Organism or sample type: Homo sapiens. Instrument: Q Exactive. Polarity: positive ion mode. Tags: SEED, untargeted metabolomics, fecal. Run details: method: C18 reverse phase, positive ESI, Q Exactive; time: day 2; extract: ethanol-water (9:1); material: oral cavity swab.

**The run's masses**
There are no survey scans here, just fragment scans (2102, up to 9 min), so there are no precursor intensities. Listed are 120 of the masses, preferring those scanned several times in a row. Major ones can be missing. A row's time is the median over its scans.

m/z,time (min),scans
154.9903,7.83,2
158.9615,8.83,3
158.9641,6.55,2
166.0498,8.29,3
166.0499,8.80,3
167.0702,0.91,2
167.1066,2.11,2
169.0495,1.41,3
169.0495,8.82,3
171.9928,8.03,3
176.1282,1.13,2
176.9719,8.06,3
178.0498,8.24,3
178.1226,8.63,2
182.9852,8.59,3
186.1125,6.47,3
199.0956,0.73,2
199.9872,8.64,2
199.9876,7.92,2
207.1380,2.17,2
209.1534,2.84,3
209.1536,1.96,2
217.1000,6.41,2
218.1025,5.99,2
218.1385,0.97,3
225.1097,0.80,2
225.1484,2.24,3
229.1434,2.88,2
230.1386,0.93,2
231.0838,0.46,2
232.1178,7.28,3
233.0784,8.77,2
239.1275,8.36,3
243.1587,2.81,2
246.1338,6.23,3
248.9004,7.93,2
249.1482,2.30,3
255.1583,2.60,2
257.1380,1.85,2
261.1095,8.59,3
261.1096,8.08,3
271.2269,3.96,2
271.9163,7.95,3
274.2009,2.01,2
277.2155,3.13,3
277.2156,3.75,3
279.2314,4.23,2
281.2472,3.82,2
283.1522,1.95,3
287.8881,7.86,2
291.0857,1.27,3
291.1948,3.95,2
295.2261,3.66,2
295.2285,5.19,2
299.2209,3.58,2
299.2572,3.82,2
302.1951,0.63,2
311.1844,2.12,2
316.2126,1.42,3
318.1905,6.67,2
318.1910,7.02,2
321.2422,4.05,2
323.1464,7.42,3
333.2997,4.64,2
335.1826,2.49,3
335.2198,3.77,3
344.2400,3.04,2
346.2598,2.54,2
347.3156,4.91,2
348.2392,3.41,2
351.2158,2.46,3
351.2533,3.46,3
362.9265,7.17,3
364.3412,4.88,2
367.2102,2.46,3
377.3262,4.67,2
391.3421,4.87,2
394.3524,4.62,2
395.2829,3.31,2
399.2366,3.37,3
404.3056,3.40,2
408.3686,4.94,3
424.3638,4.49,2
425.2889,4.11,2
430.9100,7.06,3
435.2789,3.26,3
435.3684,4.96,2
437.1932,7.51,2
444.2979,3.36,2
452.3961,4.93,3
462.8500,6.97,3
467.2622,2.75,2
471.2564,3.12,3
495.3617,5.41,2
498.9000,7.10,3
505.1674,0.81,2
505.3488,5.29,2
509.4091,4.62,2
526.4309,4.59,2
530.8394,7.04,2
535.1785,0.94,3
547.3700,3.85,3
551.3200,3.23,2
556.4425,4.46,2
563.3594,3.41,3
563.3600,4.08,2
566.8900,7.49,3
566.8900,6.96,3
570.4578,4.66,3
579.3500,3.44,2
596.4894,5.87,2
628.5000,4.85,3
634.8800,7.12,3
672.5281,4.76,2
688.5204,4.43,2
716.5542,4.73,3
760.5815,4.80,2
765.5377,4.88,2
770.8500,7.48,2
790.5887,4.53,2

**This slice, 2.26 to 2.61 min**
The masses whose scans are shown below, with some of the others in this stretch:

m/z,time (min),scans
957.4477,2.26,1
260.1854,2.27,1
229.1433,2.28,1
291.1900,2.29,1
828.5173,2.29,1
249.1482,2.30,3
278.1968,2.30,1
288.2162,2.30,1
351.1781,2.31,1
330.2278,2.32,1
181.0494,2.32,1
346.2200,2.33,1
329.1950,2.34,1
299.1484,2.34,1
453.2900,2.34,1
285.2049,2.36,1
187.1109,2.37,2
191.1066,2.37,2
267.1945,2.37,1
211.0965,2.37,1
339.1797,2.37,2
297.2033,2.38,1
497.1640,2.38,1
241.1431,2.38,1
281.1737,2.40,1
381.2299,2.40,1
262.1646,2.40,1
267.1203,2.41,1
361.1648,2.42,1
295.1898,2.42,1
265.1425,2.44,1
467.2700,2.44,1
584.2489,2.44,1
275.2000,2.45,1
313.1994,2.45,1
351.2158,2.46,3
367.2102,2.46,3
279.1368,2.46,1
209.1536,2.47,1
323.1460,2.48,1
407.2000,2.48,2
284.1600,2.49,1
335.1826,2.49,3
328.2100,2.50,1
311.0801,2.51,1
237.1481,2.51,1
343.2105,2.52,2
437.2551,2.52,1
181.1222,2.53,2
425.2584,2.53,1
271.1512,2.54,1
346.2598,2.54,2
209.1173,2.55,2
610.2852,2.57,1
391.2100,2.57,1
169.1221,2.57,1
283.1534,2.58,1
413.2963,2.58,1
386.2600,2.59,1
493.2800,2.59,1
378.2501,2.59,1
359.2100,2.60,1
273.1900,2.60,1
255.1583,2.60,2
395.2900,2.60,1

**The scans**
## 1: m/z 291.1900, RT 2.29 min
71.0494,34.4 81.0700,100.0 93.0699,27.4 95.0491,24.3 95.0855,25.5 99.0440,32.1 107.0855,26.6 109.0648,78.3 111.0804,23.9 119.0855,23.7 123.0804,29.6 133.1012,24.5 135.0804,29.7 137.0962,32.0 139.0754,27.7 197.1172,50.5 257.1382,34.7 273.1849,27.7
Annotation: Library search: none. Candidate ion formulas, none certain: C13H27N2O5+, score 0.12. Low-mass fragments fit 119.0855 C9H11+, 107.0855 C8H11+, 95.0855 C7H11+, 93.0699 C7H9+, 81.0700 C6H9+.

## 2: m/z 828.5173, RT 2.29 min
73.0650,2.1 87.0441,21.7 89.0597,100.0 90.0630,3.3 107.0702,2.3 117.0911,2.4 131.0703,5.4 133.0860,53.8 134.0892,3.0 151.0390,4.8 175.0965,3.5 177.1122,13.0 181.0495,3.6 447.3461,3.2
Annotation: [M+NH4]+ of C36H74O19, probably OCCOCCOCCOCCOCCOCCOCCOCCOCCOCCOCCOCCOCCOCCOCCOCCOCCOCCO. (p = 0.70). Class: Organooxygen compounds.
Peak assignments:
- 177.1122 = C8H17O4+ from *CCOCCOCCOCCO
- 151.0390 = C8H7O3+
- 131.0703 = C6H11O3+
- 89.0597 = C4H9O2+ from *CCOCCO
- 87.0441 = C4H7O2+
Chance of each structure for C36H74O19 [M+NH4]+:
- 70% OCCOCCOCCOCCOCCOCCOCCOCCOCCOCCOCCOCCOCCOCCOCCOCCOCCOCCO
- 30% none of these

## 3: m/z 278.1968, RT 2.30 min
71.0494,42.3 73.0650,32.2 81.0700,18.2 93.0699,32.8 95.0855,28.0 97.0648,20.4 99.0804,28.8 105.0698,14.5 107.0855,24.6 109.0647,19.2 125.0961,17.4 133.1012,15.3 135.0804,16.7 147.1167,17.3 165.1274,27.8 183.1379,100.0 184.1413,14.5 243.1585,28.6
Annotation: Likely formula C13H24O5 ([M+NH4]+, ion C13H28NO5+). (p = 0.96).
Peak assignments:
- 243.1585 = C13H23O4+
- 183.1379 = C11H19O2+
- 165.1274 = C11H17O+
- 147.1167 = C11H15+
- 109.0647 = C7H9O+
- 107.0855 = C8H11+
- 105.0698 = C8H9+
- 99.0804 = C6H11O+
- 97.0648 = C6H9O+
- 95.0855 = C7H11+
- 93.0699 = C7H9+
- 81.0700 = C6H9+
- 73.0650 = C4H9O+
- 71.0494 = C4H7O+

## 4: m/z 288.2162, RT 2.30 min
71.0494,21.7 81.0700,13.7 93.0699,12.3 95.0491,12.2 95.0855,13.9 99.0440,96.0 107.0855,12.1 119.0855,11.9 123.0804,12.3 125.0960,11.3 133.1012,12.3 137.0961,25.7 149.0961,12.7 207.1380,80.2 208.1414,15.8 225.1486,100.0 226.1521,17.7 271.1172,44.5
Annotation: Likely formula C15H26O4 ([M+NH4]+, ion C15H30NO4+). (p = 0.80).
Peak assignments:
- 225.1486 = C13H21O3+
- 207.1380 = C13H19O2+
- 149.0961 = C10H13O+
- 137.0961 = C9H13O+
- 119.0855 = C9H11+
- 107.0855 = C8H11+
- 99.0440 = C5H7O2+
- 95.0855 = C7H11+
- 95.0491 = C6H7O+
- 93.0699 = C7H9+
- 81.0700 = C6H9+
- 71.0494 = C4H7O+

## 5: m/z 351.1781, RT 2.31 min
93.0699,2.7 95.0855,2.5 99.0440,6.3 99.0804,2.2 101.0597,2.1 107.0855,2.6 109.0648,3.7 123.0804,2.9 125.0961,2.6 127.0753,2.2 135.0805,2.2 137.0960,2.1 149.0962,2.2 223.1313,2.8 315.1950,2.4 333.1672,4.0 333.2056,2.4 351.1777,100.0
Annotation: Likely formula C17H28O6 ([M+Na]+, ion C17H28NaO6+). A better scan would help confirm this. (p = 0.80).
Peak assignments:
- 351.1777 = precursor
- 333.1672 = C17H26NaO5+
- 223.1313 = C11H20NaO3+
- 149.0962 = C10H13O+
- 137.0960 = C9H13O+
- 127.0753 = C7H11O2+
- 109.0648 = C7H9O+
- 107.0855 = C8H11+
- 101.0597 = C5H9O2+
- 99.0804 = C6H11O+
- 99.0440 = C5H7O2+
- 95.0855 = C7H11+
- 93.0699 = C7H9+

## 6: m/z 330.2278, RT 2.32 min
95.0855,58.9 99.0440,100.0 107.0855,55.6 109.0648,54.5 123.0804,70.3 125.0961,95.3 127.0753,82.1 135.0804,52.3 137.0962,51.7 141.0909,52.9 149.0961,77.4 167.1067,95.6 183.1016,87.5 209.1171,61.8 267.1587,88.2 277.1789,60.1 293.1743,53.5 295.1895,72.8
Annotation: Likely formula C17H28O5 ([M+NH4]+, ion C17H32NO5+). (p = 0.87).
Peak assignments:
- 295.1895 = C17H27O4+
- 277.1789 = C17H25O3+
- 267.1587 = C15H23O4+
- 183.1016 = C10H15O3+
- 167.1067 = C10H15O2+
- 149.0961 = C10H13O+
- 141.0909 = C8H13O2+
- 137.0962 = C9H13O+
- 127.0753 = C7H11O2+
- 109.0648 = C7H9O+
- 107.0855 = C8H11+
- 99.0440 = C5H7O2+
- 95.0855 = C7H11+

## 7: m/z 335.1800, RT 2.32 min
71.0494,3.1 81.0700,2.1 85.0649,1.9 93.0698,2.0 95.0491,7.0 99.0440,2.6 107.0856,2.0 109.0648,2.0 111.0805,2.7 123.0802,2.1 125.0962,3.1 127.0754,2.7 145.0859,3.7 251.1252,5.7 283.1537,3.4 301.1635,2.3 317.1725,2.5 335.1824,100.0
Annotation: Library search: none. Candidate ion formulas, none certain: C14H27N2O7+, score 0.63. The first would be C14H26N2O7 as [M+H]+. If C14H27N2O7+: assigned ions: 317.1725 C14H25N2O6+, 251.1252 C9H19N2O6+, 145.0859 C7H13O3+, 127.0754 C7H11O2+, 111.0805 C7H11O+, 109.0648 C7H9O+, 107.0856 C8H11+, 99.0440 C5H7O2+, 95.0491 C6H7O+, 93.0698 C7H9+, 85.0649 C5H9O+, 81.0700 C6H9+, 71.0494 C4H7O+.

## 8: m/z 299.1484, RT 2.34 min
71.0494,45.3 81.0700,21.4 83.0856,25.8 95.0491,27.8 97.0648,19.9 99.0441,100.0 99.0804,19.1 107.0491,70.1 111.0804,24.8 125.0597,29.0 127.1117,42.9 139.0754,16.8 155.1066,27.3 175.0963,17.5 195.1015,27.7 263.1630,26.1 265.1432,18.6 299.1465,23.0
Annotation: Best ion formula, uncertain: C15H23O6+. A better scan would help confirm this. (p = 0.76).
Peak assignments:
- 299.1465 = precursor
- 195.1015 = C11H15O3+
- 175.0963 = C8H15O4+
- 155.1066 = C9H15O2+
- 139.0754 = C8H11O2+
- 127.1117 = C8H15O+
- 125.0597 = C7H9O2+
- 111.0804 = C7H11O+
- 107.0491 = C7H7O+
- 99.0804 = C6H11O+
- 99.0441 = C5H7O2+
- 97.0648 = C6H9O+
- 95.0491 = C6H7O+
- 83.0856 = C6H11+
- 81.0700 = C6H9+
- 71.0494 = C4H7O+

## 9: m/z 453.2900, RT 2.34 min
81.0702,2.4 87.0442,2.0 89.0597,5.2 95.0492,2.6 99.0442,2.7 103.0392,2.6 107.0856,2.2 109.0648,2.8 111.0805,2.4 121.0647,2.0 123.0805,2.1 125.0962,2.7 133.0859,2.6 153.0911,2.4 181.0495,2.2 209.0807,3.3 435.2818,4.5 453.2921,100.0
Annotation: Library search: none. No formula scored well. Precursor loses H2O to 435.2818. Low-mass fragments fit 107.0856 C8H11+, 103.0392 C4H7O3+, 89.0597 C4H9O2+, 87.0442 C4H7O2+, 81.0702 C6H9+.

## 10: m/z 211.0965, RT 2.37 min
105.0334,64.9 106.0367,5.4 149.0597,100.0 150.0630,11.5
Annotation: [M+H]+ of C11H14O4; a weak lead is 2-(2-Hydroxyethoxy)ethyl benzoate, O=C(OCCOCCO)c1ccccc1 or something close to it. (p = 0.52). Class: Benzene and substituted derivatives.
Peak assignments:
- 149.0597 = C9H9O2+
- 105.0334 = C7H5O+
Chance of each structure for C11H14O4 [M+H]+:
- 44% 2-(2-Hydroxyethoxy)ethyl benzoate, O=C(OCCOCCO)c1ccccc1
- 56% none of these

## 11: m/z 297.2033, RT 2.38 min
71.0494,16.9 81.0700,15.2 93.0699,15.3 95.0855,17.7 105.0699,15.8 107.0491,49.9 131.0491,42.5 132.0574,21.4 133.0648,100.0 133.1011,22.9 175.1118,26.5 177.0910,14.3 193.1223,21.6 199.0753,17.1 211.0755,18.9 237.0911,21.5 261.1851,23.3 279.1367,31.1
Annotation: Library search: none. No formula scored well. Low-mass fragments fit 95.0855 C7H11+, 93.0699 C7H9+, 81.0700 C6H9+.

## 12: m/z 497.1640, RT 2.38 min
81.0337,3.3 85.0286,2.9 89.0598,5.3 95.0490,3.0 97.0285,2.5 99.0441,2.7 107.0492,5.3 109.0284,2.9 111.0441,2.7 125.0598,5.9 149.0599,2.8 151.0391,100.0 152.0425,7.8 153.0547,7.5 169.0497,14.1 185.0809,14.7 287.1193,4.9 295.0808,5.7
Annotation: [M+H]+ of C23H28O12; a weak lead is COc1cc(C(=O)OCC2OC(Oc3cc(OC)c(OC)c(OC)c3)C(O)C(O)C2O)ccc1O or something close to it. (p = 0.51). Class: Tannins. A better scan would help confirm this.
Peak assignments:
- 295.0808 = C14H15O7+
- 185.0809 = C9H13O4+
- 169.0497 = C8H9O4+
- 153.0547 = C8H9O3+
- 151.0391 = C8H7O3+
- 125.0598 = C7H9O2+
- 107.0492 = C7H7O+
- 89.0598 = C4H9O2+

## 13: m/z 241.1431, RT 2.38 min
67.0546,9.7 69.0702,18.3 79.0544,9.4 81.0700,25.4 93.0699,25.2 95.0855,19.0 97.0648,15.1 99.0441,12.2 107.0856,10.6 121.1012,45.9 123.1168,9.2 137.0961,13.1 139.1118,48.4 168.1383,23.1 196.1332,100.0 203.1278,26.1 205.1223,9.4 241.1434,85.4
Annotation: Best ion formula, uncertain: C13H21O4+. (p = 0.87).
Peak assignments:
- 241.1434 = precursor
- 205.1223 = C13H17O2+
- 203.1278 = C10H19O4+
- 139.1118 = C9H15O+
- 137.0961 = C9H13O+
- 123.1168 = C9H15+
- 107.0856 = C8H11+
- 99.0441 = C5H7O2+
- 97.0648 = C6H9O+
- 95.0855 = C7H11+
- 93.0699 = C7H9+
- 81.0700 = C6H9+
- 79.0544 = C6H7+
- 69.0702 = C5H9+
- 67.0546 = C5H7+
Chance of each structure for C13H20O4 [M+H]+:
- 4% bis(prop-2-enyl) heptanedioate, C=CCOC(=O)CCCCCC(=O)OCC=C
- 3% C#CCOC(=O)CCCCCCCCC(=O)O (in silico)
- 3% 9-acetyloxynona-2,7-dienyl acetate, CC(=O)OCC=CCCCC=CCOC(C)=O
- 90% none of these

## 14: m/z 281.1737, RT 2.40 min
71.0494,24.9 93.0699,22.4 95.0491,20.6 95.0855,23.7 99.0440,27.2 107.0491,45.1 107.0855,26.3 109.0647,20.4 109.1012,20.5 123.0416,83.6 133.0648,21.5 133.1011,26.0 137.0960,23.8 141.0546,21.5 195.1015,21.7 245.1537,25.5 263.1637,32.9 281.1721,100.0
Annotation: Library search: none. No formula scored well. Precursor loses H2O to 263.1637, 2 H2O to 245.1537. Low-mass fragments fit 109.1012 C8H13+, 107.0855 C8H11+, 95.0855 C7H11+, 93.0699 C7H9+.

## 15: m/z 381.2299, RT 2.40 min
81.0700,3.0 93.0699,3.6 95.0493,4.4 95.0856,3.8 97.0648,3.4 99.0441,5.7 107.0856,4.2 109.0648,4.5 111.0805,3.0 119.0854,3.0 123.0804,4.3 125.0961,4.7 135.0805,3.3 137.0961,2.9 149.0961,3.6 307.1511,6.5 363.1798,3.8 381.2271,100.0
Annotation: Best ion formula, uncertain: C21H33O6+. (p = 0.74).
Peak assignments:
- 381.2271 = precursor
- 149.0961 = C10H13O+
- 137.0961 = C9H13O+
- 119.0854 = C9H11+
- 111.0805 = C7H11O+
- 109.0648 = C7H9O+
- 107.0856 = C8H11+
- 99.0441 = C5H7O2+
- 97.0648 = C6H9O+
- 95.0856 = C7H11+
- 95.0493 = C6H7O+
- 93.0699 = C7H9+
- 81.0700 = C6H9+

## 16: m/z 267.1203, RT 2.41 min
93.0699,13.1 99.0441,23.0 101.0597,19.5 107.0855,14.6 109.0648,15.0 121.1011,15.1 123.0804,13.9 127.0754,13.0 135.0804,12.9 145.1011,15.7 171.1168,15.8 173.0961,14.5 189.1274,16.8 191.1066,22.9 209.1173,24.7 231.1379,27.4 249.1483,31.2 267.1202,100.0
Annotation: Likely formula C12H20O5 ([M+Na]+, ion C12H20NaO5+). (p = 0.86).
Peak assignments:
- 267.1202 = precursor
- 209.1173 = C12H17O3+
- 191.1066 = C12H15O2+
- 173.0961 = C12H13O+
- 145.1011 = C11H13+
- 127.0754 = C7H11O2+
- 109.0648 = C7H9O+
- 107.0855 = C8H11+
- 101.0597 = C5H9O2+
- 99.0441 = C5H7O2+
- 93.0699 = C7H9+

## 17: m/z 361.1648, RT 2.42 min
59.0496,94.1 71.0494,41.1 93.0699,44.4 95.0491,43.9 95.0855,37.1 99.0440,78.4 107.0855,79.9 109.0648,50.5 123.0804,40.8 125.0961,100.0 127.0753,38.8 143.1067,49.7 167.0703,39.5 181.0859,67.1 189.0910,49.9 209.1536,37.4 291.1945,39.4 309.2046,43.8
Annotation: Best ion formula, uncertain: C20H25O6+. A better scan would help confirm this. (p = 0.87).
Peak assignments:
- 209.1536 = C13H21O2+
- 189.0910 = C12H13O2+
- 181.0859 = C10H13O3+
- 167.0703 = C9H11O3+
- 143.1067 = C8H15O2+
- 127.0753 = C7H11O2+
- 109.0648 = C7H9O+
- 107.0855 = C8H11+
- 99.0440 = C5H7O2+
- 95.0855 = C7H11+
- 95.0491 = C6H7O+
- 93.0699 = C7H9+
- 71.0494 = C4H7O+
- 59.0496 = C3H7O+

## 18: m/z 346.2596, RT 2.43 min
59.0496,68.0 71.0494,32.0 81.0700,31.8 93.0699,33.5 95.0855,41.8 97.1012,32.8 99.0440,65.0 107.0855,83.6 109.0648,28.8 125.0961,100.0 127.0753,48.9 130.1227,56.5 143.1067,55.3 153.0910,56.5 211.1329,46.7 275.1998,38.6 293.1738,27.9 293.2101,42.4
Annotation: Best ion formula, uncertain: C18H36NO5+. (p = 0.80).
Peak assignments:
- 293.2101 = C18H29O3+
- 275.1998 = C18H27O2+
- 153.0910 = C9H13O2+
- 143.1067 = C8H15O2+
- 127.0753 = C7H11O2+
- 109.0648 = C7H9O+
- 107.0855 = C8H11+
- 99.0440 = C5H7O2+
- 97.1012 = C7H13+
- 95.0855 = C7H11+
- 93.0699 = C7H9+
- 81.0700 = C6H9+
- 71.0494 = C4H7O+
- 59.0496 = C3H7O+

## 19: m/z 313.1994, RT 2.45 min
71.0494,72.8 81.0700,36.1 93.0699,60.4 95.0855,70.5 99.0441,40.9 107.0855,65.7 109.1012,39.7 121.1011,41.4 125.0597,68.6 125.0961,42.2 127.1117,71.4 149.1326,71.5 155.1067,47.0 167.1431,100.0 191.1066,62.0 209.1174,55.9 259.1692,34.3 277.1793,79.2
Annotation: Likely formula C17H28O5 ([M+H]+, ion C17H29O5+). (p = 0.79).
Peak assignments:
- 277.1793 = C17H25O3+
- 259.1692 = C17H23O2+
- 209.1174 = C12H17O3+
- 167.1431 = C11H19O+
- 155.1067 = C9H15O2+
- 149.1326 = C11H17+
- 127.1117 = C8H15O+
- 125.0597 = C7H9O2+
- 109.1012 = C8H13+
- 107.0855 = C8H11+
- 99.0441 = C5H7O2+
- 95.0855 = C7H11+
- 93.0699 = C7H9+
- 81.0700 = C6H9+
- 71.0494 = C4H7O+

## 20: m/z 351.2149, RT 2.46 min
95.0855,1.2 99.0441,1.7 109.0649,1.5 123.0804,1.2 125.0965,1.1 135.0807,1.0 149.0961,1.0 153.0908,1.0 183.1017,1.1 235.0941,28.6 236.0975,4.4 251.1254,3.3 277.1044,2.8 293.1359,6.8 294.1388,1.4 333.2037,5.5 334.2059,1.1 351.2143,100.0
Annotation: Best ion formula, uncertain: C18H32NaO5+. (p = 0.61).
Peak assignments:
- 351.2143 = precursor
- 333.2037 = C18H30NaO4+
- 293.1359 = C14H22NaO5+
- 251.1254 = C12H20NaO4+
- 235.0941 = C11H16NaO4+
- 109.0649 = C7H9O+
- 99.0441 = C5H7O2+
- 95.0855 = C7H11+

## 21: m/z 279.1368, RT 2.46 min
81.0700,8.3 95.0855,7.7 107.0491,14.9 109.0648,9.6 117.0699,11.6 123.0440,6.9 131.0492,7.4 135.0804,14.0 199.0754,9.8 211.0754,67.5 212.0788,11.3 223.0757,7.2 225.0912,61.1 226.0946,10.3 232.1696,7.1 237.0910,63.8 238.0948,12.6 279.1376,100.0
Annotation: [M+H]+ of C19H18O2; a weak lead is Oc1ccc2cc1Oc1ccc(cc1)CCC=CC=CC2 or something close to it. (p = 0.51).
Peak assignments:
- 279.1376 = precursor
- 237.0910 = C16H13O2+
- 225.0912 = C15H13O2+
- 223.0757 = C15H11O2+
- 211.0754 = C14H11O2+
- 199.0754 = C13H11O2+
- 131.0492 = C9H7O+
- 123.0440 = C7H7O2+
- 117.0699 = C9H9+
- 109.0648 = C7H9O+
- 107.0491 = C7H7O+
- 95.0855 = C7H11+
- 81.0700 = C6H9+
Chance of each structure for C19H18O2 [M+H]+:
- 41% Oc1ccc2cc1Oc1ccc(cc1)CCC=CC=CC2
- 3% Oc1ccc2cc1-c1cc(ccc1O)CCC=CC=CC2
- 56% none of these

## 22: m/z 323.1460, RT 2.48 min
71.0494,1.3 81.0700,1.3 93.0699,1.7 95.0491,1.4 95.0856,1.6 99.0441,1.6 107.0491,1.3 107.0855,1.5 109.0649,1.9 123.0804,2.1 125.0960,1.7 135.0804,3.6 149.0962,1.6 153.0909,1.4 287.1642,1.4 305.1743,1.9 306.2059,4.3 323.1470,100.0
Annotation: Composition C15H24NaO6+; not identified further. This ion alone may not settle the call. (p = 0.97).
Peak assignments:
- 323.1470 = precursor
- 153.0909 = C9H13O2+
- 149.0962 = C10H13O+
- 109.0649 = C7H9O+
- 107.0855 = C8H11+
- 107.0491 = C7H7O+
- 99.0441 = C5H7O2+
- 95.0856 = C7H11+
- 95.0491 = C6H7O+
- 93.0699 = C7H9+
- 81.0700 = C6H9+
- 71.0494 = C4H7O+

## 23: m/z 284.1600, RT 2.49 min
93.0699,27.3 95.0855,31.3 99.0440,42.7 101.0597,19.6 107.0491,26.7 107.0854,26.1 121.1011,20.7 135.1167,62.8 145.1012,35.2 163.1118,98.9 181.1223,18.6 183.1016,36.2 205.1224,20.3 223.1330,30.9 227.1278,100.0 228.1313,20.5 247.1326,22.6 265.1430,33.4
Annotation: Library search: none. Candidate ion formulas, none certain: C13H22N3O4+, score 0.85. The first would be C13H21N3O4 as [M+H]+. If C13H22N3O4+: peaks explained: 227.1278 C12H19O4+, 183.1016 C10H15O3+, 181.1223 C11H17O2+, 163.1118 C11H15O+, 145.1012 C11H13+, 135.1167 C10H15+, 107.0854 C8H11+, 107.0491 C7H7O+, 101.0597 C5H9O2+, 99.0440 C5H7O2+, 95.0855 C7H11+, 93.0699 C7H9+.

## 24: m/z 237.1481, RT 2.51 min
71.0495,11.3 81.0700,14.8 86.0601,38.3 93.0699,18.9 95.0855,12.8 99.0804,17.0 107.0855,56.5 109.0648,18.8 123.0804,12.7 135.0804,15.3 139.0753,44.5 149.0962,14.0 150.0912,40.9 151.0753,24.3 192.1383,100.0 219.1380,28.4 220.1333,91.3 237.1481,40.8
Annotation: Likely formula C14H20O3 ([M+H]+, ion C14H21O3+). (p = 0.85).
Peak assignments:
- 237.1481 = precursor
- 219.1380 = C14H19O2+
- 151.0753 = C9H11O2+
- 149.0962 = C10H13O+
- 139.0753 = C8H11O2+
- 109.0648 = C7H9O+
- 107.0855 = C8H11+
- 99.0804 = C6H11O+
- 95.0855 = C7H11+
- 93.0699 = C7H9+
- 81.0700 = C6H9+
- 71.0495 = C4H7O+

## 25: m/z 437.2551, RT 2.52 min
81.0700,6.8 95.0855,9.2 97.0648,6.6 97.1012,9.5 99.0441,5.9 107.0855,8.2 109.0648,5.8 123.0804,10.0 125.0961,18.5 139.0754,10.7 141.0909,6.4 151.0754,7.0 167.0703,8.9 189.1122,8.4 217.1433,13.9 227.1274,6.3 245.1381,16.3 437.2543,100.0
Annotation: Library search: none. Candidate ion formulas, none certain: C24H37O7+, score 0.21. Low-mass fragments fit 107.0855 C8H11+, 97.1012 C7H13+, 95.0855 C7H11+, 81.0700 C6H9+.

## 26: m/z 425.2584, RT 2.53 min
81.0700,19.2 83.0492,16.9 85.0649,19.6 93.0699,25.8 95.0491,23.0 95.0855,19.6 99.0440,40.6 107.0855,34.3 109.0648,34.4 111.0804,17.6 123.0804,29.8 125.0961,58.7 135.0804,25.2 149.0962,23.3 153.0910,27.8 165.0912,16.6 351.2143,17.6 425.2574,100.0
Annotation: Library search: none. No formula scored well. Low-mass fragments fit 107.0855 C8H11+, 95.0855 C7H11+, 93.0699 C7H9+, 81.0700 C6H9+.

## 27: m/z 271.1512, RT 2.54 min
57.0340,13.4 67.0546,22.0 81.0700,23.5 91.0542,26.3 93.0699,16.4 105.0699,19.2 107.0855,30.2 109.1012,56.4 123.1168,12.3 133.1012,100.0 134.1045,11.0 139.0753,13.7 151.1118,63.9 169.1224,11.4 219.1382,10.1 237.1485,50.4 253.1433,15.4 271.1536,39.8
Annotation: Best ion formula, uncertain: C14H23O5+. (p = 0.74).
Peak assignments:
- 271.1536 = precursor
- 253.1433 = C14H21O4+
- 169.1224 = C10H17O2+
- 151.1118 = C10H15O+
- 139.0753 = C8H11O2+
- 123.1168 = C9H15+
- 109.1012 = C8H13+
- 107.0855 = C8H11+
- 105.0699 = C8H9+
- 93.0699 = C7H9+
- 91.0542 = C7H7+
- 81.0700 = C6H9+
- 67.0546 = C5H7+
- 57.0340 = C3H5O+

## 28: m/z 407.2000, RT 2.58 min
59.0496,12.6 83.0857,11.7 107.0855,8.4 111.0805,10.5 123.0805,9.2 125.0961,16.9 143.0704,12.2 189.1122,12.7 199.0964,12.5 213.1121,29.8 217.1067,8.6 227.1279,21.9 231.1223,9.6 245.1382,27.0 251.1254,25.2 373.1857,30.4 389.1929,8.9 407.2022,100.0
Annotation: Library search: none. No formula scored well. Low-mass fragments fit 107.0855 C8H11+, 83.0857 C6H11+, 59.0496 C3H7O+.

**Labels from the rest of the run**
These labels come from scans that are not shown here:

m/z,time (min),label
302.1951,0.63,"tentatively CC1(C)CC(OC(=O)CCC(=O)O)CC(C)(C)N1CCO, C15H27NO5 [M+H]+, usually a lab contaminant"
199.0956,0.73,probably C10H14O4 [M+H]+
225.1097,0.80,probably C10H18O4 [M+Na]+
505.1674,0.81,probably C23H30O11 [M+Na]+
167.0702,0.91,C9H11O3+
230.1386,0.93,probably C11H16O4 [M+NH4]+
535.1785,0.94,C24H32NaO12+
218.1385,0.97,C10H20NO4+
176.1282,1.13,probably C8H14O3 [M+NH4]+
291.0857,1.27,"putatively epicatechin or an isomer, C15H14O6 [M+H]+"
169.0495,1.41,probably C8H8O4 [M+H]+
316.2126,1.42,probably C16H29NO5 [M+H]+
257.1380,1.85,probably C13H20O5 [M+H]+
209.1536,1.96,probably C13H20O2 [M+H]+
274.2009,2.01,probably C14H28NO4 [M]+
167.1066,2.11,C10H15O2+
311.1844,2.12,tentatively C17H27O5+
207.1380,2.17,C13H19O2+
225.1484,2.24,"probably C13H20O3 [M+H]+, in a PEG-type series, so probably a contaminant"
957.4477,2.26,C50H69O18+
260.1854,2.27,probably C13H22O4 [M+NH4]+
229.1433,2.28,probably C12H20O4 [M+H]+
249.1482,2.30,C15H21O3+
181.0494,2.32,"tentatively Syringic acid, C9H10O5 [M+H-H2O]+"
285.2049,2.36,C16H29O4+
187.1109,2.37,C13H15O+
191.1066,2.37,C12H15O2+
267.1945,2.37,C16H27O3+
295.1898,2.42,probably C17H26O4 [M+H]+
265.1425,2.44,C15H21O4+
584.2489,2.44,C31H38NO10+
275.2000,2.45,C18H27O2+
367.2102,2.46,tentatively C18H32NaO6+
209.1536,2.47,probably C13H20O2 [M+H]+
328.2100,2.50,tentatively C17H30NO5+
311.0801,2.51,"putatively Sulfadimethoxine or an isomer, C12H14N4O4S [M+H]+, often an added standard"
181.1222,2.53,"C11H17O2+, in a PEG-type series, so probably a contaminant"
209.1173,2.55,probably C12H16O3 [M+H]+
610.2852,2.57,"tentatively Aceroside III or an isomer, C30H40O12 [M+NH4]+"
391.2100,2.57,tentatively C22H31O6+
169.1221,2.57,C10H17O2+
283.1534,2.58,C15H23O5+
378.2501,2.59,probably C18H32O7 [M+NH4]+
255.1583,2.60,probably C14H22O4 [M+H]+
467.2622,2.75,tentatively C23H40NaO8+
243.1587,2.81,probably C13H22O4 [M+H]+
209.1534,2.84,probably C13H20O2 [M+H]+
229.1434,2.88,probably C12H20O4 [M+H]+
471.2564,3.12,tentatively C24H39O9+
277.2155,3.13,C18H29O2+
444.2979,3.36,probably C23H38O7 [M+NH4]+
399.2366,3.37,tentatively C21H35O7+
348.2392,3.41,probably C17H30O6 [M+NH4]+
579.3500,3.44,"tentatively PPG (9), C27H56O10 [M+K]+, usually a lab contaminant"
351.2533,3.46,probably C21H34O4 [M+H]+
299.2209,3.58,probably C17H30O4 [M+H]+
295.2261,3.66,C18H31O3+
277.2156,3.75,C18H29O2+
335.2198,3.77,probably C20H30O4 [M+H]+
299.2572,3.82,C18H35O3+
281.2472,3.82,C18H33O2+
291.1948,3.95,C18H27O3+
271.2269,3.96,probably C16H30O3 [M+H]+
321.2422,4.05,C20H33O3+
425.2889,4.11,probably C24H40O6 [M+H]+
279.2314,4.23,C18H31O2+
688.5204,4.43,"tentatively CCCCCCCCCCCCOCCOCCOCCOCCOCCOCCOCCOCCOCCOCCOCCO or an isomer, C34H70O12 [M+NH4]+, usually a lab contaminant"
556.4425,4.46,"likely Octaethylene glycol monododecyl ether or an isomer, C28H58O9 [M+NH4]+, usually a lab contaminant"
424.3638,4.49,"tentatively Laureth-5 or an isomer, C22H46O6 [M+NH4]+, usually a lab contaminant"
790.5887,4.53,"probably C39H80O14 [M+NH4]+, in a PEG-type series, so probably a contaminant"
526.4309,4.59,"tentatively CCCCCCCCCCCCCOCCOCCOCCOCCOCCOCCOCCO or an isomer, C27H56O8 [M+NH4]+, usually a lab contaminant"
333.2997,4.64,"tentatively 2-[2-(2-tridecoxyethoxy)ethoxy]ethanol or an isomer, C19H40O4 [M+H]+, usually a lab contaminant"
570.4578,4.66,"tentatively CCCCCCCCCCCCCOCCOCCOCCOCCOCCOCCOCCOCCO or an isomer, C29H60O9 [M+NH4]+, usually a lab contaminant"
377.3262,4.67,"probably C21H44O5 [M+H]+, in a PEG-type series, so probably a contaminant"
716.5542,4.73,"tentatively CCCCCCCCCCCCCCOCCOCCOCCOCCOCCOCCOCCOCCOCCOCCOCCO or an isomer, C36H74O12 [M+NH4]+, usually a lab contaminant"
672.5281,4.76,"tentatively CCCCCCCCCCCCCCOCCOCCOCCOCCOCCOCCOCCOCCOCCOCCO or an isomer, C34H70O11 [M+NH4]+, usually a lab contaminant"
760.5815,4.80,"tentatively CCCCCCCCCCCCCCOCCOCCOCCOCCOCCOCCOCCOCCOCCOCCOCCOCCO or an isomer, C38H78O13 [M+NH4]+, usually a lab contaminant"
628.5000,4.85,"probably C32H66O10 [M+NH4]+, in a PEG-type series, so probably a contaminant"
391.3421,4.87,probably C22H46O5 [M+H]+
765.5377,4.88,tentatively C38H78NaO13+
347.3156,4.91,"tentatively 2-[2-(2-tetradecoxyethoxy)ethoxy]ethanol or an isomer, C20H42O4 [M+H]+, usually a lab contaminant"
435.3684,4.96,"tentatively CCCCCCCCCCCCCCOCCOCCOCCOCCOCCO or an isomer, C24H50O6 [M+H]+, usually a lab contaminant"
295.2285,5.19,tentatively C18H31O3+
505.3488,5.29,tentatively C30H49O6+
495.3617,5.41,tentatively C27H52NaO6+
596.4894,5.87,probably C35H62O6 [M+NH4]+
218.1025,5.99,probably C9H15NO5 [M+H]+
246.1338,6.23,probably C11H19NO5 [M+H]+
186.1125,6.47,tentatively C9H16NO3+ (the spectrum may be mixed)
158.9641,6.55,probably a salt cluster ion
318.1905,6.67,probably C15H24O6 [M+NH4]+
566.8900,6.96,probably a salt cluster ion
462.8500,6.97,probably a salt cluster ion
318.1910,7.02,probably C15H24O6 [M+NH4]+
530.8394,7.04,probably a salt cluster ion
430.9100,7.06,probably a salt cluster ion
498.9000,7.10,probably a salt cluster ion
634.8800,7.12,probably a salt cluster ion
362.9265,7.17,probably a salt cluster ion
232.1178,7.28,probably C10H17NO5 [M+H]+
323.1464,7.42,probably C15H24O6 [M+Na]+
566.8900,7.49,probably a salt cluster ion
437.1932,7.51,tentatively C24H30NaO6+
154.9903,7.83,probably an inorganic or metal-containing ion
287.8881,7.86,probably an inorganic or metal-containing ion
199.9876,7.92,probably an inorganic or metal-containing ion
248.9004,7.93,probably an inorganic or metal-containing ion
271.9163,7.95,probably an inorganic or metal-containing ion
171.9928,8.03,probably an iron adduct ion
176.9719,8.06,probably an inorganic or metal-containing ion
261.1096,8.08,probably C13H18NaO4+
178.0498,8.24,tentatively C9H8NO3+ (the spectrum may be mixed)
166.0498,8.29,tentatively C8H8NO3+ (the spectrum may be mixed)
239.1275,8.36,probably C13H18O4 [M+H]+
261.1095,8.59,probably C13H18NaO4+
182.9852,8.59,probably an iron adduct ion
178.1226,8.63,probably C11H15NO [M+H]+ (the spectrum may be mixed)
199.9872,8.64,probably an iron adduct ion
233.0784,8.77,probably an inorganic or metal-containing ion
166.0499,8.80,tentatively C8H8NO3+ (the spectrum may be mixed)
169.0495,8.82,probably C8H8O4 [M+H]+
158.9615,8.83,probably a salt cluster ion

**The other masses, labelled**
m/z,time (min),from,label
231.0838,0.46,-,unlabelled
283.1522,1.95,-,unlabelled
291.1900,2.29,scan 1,unlabelled
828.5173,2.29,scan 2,"likely OCCOCCOCCOCCOCCOCCOCCOCCOCCOCCOCCOCCOCCOCCOCCOCCOCCOCCO, C36H74O19 [M+NH4]+, usually a lab contaminant"
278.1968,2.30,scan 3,probably C13H24O5 [M+NH4]+
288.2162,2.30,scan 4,probably C15H26O4 [M+NH4]+
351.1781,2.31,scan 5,probably C17H28O6 [M+Na]+
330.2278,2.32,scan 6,probably C17H28O5 [M+NH4]+
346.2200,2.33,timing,probably [M+NH4]+ of the molecule that gives 351.1781 (C17H28O6)
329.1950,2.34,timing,probably [M+H]+ of the molecule that gives 351.1781 (C17H28O6)
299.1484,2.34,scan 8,tentatively C15H23O6+
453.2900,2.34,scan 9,unlabelled
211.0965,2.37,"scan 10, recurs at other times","tentatively 2-(2-Hydroxyethoxy)ethyl benzoate or an isomer, C11H14O4 [M+H]+, usually a lab contaminant (perhaps background, or a peak's tail)"
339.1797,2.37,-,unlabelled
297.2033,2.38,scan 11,unlabelled
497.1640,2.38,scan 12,"tentatively COc1cc(C(=O)OCC2OC(Oc3cc(OC)c(OC)c(OC)c3)C(O)C(O)C2O)ccc1O or an isomer, C23H28O12 [M+H]+"
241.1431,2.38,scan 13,tentatively C13H21O4+
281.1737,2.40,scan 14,unlabelled
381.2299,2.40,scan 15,tentatively C21H33O6+
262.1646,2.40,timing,probably [M+NH4]+ of the molecule that gives 267.1203 (C12H20O5)
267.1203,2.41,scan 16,probably C12H20O5 [M+Na]+
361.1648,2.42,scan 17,tentatively C20H25O6+
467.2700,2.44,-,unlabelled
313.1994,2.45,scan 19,probably C17H28O5 [M+H]+
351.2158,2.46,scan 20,tentatively C18H32NaO5+
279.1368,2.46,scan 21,"tentatively Oc1ccc2cc1Oc1ccc(cc1)CCC=CC=CC2 or an isomer, C19H18O2 [M+H]+"
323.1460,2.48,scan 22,probably C15H24NaO6+
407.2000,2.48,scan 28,unlabelled
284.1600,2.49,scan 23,unlabelled
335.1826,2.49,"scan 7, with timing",probably [M+Na]+ of the molecule that gives 313.1994 (C17H28O5)
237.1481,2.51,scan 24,probably C14H20O3 [M+H]+
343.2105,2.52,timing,probably [M+H-H2O]+ of the molecule that gives 378.2501 (C18H32O7)
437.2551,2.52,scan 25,unlabelled
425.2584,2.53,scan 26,unlabelled
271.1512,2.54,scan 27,tentatively C14H23O5+
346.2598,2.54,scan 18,tentatively C18H36NO5+
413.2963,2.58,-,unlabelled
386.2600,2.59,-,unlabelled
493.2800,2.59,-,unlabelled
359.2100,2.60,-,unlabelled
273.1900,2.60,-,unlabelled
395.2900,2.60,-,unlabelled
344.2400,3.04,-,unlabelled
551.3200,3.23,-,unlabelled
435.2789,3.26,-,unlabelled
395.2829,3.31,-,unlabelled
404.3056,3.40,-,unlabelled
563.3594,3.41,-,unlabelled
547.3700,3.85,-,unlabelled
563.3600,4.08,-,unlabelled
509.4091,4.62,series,"probably an ethoxylated polymer, one of a series with steps of C2H4O"
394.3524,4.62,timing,"probably [M+NH4]+ of the molecule that gives 377.3262 (C21H44O5), in a PEG-type series, so probably a contaminant"
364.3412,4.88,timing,"probably [M+NH4]+ of the molecule that gives 347.3156 (tentatively 2-[2-(2-tetradecoxyethoxy)ethoxy]ethanol or an isomer), usually a lab contaminant"
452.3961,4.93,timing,"probably [M+NH4]+ of the molecule that gives 435.3684 (tentatively CCCCCCCCCCCCCCOCCOCCOCCOCCOCCO or an isomer), usually a lab contaminant"
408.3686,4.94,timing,probably [M+NH4]+ of the molecule that gives 391.3421 (C22H46O5)
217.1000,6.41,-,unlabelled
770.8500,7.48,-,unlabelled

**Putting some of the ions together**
- At 2.31 min, 3 masses probably come from one molecule, C17H28O6: 351.1781 [M+Na]+, 329.1950 [M+H]+ and 346.2200 [M+NH4]+.
- At 2.41 min, 2 masses probably come from one molecule, C12H20O5: 267.1203 [M+Na]+ and 262.1646 [M+NH4]+.
- At 2.45 min, 2 masses probably come from one molecule, C17H28O5: 313.1994 [M+H]+ and 335.1826 [M+Na]+.
- At 2.59 min, 2 masses probably come from one molecule, C18H32O7: 378.2501 [M+NH4]+ and 343.2105 [M+H-H2O]+.
- At 4.67 min, 2 masses probably come from one molecule, C21H44O5, in a PEG-type series, so probably a contaminant: 377.3262 [M+H]+ and 394.3524 [M+NH4]+.
- At 4.87 min, 2 masses probably come from one molecule, C22H46O5: 391.3421 [M+H]+ and 408.3686 [M+NH4]+.
- At 4.91 min, 2 masses probably come from one molecule, tentatively 2-[2-(2-tetradecoxyethoxy)ethoxy]ethanol or an isomer (C20H42O4), usually a lab contaminant: 347.3156 [M+H]+ and 364.3412 [M+NH4]+.
- At 4.96 min, 2 masses probably come from one molecule, tentatively CCCCCCCCCCCCCCOCCOCCOCCOCCOCCO or an isomer (C24H50O6), usually a lab contaminant: 435.3684 [M+H]+ and 452.3961 [M+NH4]+.